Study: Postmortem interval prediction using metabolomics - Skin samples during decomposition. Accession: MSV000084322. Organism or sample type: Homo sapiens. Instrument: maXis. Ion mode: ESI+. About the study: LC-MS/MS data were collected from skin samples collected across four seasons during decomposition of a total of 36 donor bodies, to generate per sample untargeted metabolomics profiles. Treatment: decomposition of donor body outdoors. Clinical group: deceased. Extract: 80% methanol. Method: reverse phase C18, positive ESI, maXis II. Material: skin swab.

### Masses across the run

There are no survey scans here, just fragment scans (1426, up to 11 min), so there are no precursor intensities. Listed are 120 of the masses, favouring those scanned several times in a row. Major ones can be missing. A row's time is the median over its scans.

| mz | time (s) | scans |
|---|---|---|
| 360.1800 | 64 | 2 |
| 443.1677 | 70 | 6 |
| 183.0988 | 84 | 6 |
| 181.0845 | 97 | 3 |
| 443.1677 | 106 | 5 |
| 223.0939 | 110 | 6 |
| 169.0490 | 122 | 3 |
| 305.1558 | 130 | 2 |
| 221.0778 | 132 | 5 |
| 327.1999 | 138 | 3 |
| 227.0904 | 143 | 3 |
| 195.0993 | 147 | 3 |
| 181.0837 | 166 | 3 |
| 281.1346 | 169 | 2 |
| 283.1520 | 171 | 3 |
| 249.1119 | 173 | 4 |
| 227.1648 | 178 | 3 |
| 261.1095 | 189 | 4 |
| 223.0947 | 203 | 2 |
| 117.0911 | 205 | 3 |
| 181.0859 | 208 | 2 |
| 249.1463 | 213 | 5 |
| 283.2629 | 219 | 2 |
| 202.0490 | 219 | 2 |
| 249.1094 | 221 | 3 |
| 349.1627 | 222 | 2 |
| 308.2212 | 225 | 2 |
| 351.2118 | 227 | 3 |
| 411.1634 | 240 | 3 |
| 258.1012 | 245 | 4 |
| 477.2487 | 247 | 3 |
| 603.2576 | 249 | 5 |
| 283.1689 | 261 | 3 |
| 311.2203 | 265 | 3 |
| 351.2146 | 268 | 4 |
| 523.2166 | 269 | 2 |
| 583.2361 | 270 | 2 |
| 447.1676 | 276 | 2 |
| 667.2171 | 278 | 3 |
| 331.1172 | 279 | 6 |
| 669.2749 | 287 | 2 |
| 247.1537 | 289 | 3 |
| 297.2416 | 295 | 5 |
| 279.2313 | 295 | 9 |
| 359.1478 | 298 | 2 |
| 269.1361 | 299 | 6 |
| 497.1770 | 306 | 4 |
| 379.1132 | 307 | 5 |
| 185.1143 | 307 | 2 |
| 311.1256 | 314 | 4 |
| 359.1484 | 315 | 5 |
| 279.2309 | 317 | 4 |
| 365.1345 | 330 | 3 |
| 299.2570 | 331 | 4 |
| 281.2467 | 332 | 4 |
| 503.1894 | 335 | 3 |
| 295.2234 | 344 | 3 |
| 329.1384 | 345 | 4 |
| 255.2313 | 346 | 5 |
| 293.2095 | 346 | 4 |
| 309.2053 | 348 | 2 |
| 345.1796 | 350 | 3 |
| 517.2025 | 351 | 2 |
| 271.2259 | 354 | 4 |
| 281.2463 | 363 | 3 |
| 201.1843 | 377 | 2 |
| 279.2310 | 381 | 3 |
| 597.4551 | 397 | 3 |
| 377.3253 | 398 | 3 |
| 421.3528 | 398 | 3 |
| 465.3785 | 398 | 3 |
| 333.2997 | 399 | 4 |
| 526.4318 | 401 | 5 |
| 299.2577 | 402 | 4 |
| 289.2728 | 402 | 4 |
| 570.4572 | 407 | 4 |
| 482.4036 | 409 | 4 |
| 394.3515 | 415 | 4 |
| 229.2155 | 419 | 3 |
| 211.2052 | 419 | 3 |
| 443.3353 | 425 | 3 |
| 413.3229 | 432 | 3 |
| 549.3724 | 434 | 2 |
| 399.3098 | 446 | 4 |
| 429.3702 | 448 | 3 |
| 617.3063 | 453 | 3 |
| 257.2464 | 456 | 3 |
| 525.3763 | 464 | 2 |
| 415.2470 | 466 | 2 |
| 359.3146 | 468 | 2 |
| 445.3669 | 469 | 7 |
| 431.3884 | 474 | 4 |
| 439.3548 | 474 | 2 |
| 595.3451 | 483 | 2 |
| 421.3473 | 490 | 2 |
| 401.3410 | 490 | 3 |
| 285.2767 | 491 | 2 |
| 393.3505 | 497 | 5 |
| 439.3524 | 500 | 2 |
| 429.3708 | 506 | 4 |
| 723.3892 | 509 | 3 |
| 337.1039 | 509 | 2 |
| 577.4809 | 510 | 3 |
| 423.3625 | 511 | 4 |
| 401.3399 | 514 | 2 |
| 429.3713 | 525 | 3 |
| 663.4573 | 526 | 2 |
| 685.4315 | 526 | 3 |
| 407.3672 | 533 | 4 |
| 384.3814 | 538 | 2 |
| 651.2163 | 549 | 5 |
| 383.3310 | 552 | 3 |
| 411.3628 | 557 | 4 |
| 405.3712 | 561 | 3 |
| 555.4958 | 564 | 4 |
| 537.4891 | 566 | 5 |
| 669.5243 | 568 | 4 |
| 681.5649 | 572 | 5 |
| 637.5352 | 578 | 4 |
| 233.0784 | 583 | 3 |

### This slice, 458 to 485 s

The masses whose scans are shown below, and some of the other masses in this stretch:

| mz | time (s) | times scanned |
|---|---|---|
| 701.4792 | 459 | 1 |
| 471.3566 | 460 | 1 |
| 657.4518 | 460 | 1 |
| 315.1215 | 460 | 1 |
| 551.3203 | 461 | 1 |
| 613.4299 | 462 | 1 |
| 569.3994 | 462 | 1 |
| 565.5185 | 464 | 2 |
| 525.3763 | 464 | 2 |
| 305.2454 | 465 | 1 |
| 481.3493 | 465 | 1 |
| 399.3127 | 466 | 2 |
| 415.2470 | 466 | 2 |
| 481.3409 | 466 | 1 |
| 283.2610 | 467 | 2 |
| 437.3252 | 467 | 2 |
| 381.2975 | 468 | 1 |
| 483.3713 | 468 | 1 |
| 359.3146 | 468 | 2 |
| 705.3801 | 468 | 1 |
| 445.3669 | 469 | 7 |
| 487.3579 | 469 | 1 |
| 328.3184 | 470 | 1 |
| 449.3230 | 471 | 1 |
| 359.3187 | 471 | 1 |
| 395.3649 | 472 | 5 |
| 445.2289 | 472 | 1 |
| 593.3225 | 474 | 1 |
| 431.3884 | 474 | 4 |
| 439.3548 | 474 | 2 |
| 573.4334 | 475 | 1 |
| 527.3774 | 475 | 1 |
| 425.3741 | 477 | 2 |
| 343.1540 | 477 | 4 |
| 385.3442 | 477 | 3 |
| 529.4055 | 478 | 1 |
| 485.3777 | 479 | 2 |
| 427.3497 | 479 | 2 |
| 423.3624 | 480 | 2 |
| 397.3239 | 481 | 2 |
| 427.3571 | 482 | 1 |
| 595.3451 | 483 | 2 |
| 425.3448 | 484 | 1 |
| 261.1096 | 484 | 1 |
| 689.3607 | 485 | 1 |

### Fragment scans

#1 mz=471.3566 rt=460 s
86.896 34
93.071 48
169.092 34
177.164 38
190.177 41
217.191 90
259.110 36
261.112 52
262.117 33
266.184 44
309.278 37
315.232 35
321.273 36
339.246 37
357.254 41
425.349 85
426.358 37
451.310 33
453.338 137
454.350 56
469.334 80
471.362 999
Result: Ion formula probably C29H47N2O3+. Another ion of the same compound would help confirm this.

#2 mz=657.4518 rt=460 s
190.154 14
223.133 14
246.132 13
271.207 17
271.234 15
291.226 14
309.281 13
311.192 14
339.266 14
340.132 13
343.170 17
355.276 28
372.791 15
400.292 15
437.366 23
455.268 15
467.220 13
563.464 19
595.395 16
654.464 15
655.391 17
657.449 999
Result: The ion is C34H66NaO10+. Another ion of the same compound would help confirm this.

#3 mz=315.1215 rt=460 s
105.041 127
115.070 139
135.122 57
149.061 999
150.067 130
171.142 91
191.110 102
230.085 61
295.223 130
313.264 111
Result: Likely Diethylene glycol dibenzoate, O=C(OCCOCCOC(=O)c1ccccc1)c1ccccc1 (C18H18O5, [M+H]+). A better scan would help confirm this. Confidence 0.87.
Chance of each structure for C18H18O5 [M+H]+: 0.87 Diethylene glycol dibenzoate, O=C(OCCOCCOC(=O)c1ccccc1)c1ccccc1; 0.13 not listed
Annotated peaks: 149.061: C9H9O2+ (piece *CCOC(=O)c1ccccc1)

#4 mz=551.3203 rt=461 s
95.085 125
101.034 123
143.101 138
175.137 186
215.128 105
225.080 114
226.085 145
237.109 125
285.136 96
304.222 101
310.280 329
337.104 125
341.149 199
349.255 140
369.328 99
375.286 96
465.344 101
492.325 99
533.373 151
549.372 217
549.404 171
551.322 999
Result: Ion formula probably C28H48NaO9+. Another ion of the same compound would help confirm this.

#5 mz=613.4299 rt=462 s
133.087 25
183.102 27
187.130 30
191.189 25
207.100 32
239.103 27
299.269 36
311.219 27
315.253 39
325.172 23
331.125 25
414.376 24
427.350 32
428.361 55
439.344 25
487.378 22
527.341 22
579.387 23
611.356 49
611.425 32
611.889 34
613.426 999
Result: Ion formula probably C32H62NaO9+. Another ion of the same compound would help confirm this.

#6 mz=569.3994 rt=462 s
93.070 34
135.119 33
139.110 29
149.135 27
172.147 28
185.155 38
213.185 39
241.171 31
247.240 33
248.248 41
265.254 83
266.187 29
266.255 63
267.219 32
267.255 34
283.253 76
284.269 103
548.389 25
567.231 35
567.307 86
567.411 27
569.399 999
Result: Ion formula probably C30H58NaO8+. Another ion of the same compound would help confirm this.

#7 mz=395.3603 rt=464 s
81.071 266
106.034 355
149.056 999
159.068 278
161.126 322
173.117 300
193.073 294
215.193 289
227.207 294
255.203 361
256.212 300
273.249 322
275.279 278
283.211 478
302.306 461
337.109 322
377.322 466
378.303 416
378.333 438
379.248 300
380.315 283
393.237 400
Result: Mass differences fit NH3 to 378.333. By mass alone: 81.071 C6H9+.

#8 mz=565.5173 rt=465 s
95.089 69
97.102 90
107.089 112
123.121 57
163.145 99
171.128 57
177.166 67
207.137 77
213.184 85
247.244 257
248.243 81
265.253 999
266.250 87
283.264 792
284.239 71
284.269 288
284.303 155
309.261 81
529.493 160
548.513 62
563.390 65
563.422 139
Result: The ion is C36H69O4+. A better scan would help confirm this. Confidence 0.95.
Annotated peaks: 97.102: C7H13+; 177.166: C13H21+; 207.137: C13H19O2+; 213.184: C13H25O2+; 247.244: C18H31+; 265.253: C18H33O+; 283.264: C18H35O2+; 309.261: C23H33+; 529.493: C36H65O2+ loss of 2 H2O

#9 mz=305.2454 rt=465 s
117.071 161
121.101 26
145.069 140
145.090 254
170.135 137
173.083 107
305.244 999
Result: The ion is C18H34NaO2+. Another ion of the same compound would help confirm this.

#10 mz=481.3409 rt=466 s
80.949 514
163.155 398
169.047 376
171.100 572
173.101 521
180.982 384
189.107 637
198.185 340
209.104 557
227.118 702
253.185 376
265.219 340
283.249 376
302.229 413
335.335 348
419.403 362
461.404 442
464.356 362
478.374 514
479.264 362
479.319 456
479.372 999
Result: By mass alone: 163.155 C6H19N4O+.

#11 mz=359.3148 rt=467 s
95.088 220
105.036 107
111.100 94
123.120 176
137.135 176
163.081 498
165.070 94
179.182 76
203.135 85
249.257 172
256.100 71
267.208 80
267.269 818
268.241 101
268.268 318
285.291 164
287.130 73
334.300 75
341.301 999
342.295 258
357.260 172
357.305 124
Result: The ion is C21H43O4+.

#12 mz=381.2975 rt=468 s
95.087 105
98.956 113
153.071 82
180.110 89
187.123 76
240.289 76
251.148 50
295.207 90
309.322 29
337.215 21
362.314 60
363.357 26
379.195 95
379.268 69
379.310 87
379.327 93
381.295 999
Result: The ion is C21H42NaO4+. Another ion of the same compound would help confirm this.

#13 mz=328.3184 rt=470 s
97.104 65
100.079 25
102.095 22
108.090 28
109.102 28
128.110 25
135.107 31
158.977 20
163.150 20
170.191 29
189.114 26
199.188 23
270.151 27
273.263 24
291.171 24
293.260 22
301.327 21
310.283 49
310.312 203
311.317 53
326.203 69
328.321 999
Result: The ion is C20H42NO2+.

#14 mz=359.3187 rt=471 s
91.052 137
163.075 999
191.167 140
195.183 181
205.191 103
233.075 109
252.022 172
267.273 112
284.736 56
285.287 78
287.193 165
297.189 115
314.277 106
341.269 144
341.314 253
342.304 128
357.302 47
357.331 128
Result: The ion is C21H43O4+. A better scan would help confirm this. Much of the strong signal is not assigned to this ion.

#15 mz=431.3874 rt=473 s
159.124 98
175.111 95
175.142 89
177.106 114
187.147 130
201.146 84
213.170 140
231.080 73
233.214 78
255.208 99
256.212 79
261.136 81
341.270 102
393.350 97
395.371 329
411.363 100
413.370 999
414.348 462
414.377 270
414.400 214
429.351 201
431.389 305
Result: Ion formula probably C29H51O2+. Much of the strong signal is not assigned to this ion.

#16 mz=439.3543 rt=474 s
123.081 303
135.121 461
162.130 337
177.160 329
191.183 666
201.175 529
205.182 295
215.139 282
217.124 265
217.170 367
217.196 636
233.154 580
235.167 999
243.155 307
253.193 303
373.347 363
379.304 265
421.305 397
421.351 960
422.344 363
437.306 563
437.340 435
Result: Ion formula probably C30H47O2+. Much of the strong signal is not assigned to this ion.

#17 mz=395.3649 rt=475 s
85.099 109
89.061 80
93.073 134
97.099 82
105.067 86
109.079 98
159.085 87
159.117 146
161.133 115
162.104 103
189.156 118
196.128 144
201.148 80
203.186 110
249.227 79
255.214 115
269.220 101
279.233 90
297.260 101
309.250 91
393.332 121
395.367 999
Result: Ion formula probably C29H47+. A better scan would help confirm this.

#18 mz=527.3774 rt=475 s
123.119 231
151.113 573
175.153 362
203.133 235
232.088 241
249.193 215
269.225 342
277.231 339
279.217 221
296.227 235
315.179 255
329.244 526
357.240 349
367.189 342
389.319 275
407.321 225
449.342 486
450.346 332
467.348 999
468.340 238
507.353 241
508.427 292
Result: Ion formula probably C33H51O5+. A better scan would help confirm this. Much of the strong signal is not assigned to this ion.

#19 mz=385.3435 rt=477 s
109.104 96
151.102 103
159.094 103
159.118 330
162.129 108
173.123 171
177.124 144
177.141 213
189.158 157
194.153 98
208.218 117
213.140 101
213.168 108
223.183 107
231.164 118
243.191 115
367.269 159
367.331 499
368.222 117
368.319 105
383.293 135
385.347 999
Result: The ion is C27H45O+. A better scan would help confirm this.

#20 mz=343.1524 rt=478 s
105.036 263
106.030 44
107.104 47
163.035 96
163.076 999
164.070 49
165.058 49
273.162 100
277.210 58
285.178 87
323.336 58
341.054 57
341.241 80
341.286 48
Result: Tentatively Di(propylene glycol) dibenzoate, CC(COCC(C)OC(=O)c1ccccc1)OC(=O)c1ccccc1 (C20H22O5, [M+H]+). A better scan would help confirm this. Confidence 0.67.
Chance of each structure for C20H22O5 [M+H]+: 0.67 Di(propylene glycol) dibenzoate, CC(COCC(C)OC(=O)c1ccccc1)OC(=O)c1ccccc1; 0.09 3-(3-benzoyloxypropoxy)propyl benzoate, O=C(OCCCOCCCOC(=O)c1ccccc1)c1ccccc1; 0.07 2-(2-benzoyloxypropoxy)propyl benzoate, CC(COC(=O)c1ccccc1)OCC(C)OC(=O)c1ccccc1; 0.17 not listed
Annotated peaks: 163.076: C10H11O2+

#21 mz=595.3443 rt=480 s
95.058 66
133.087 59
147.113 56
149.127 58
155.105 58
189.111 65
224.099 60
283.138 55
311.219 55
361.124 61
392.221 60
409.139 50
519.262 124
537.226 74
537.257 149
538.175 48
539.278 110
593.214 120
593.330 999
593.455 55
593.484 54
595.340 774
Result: Ion formula probably C30H52NaO10+. Another ion of the same compound would help confirm this.

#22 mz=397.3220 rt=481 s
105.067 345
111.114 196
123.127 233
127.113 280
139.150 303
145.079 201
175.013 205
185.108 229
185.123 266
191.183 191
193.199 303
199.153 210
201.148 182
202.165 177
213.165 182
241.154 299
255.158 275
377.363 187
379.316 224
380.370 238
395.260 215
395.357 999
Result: Mass differences fit H2O to 379.316. By mass alone: 139.150 C10H19+, 127.113 C8H15O+.

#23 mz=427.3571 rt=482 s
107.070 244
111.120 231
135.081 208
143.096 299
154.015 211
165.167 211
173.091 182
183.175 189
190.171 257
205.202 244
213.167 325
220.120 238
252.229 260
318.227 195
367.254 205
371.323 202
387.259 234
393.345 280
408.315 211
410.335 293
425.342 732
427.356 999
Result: Ion formula probably C29H47O2+. A better scan would help confirm this. Much of the strong signal is not assigned to this ion.

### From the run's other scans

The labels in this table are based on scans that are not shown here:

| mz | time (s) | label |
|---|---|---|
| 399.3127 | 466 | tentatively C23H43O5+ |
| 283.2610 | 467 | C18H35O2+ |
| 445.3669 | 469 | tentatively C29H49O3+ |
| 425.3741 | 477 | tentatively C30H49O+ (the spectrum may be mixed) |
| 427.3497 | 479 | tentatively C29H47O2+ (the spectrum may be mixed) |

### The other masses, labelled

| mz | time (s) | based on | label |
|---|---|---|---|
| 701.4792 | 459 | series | likely an ethoxylated polymer, in a series with steps of C2H4O |
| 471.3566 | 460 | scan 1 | tentatively C29H47N2O3+ |
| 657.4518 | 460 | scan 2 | probably C34H66NaO10+, in a PEG-type series, so probably a contaminant |
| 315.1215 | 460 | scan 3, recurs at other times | likely Diethylene glycol dibenzoate, C18H18O5 [M+H]+, usually a lab contaminant (perhaps background, or a peak's tail) |
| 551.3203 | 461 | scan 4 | tentatively C28H48NaO9+ |
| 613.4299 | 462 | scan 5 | tentatively C32H62NaO9+, in a PEG-type series, so probably a contaminant |
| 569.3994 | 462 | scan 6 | tentatively C30H58NaO8+, in a PEG-type series, so probably a contaminant |
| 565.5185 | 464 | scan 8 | probably C36H69O4+ |
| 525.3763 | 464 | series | likely an ethoxylated polymer, in a series with steps of C2H4O |
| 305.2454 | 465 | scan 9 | probably C18H34NaO2+ |
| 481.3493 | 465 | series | likely an ethoxylated polymer, in a series with steps of C2H4O |
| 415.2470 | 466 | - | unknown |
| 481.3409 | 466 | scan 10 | unknown |
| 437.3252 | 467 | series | likely an ethoxylated polymer, in a series with steps of C2H4O |
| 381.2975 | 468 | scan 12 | probably C21H42NaO4+ |
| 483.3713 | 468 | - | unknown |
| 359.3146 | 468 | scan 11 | probably C21H43O4+ |
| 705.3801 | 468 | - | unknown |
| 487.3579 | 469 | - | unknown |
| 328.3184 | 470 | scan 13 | probably C20H42NO2+ |
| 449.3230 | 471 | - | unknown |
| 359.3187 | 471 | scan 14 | probably C21H43O4+ (the spectrum may be mixed) |
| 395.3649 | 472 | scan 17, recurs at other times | tentatively C29H47+ (perhaps background, or a peak's tail) |
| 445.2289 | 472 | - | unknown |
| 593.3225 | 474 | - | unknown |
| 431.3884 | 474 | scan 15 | tentatively C29H51O2+ (the spectrum may be mixed) |
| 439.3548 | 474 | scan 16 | tentatively C30H47O2+ (the spectrum may be mixed) |
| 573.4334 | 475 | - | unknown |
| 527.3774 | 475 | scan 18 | tentatively C33H51O5+ (the spectrum may be mixed) |
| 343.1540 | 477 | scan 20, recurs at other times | tentatively Di(propylene glycol) dibenzoate, C20H22O5 [M+H]+, usually a lab contaminant (perhaps background, or a peak's tail) |
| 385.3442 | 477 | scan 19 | probably C27H45O+ |
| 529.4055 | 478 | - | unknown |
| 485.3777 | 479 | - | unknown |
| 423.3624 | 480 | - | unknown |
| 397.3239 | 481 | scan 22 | unknown |
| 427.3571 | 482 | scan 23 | tentatively C29H47O2+ (the spectrum may be mixed) |
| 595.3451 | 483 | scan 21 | tentatively C30H52NaO10+ |
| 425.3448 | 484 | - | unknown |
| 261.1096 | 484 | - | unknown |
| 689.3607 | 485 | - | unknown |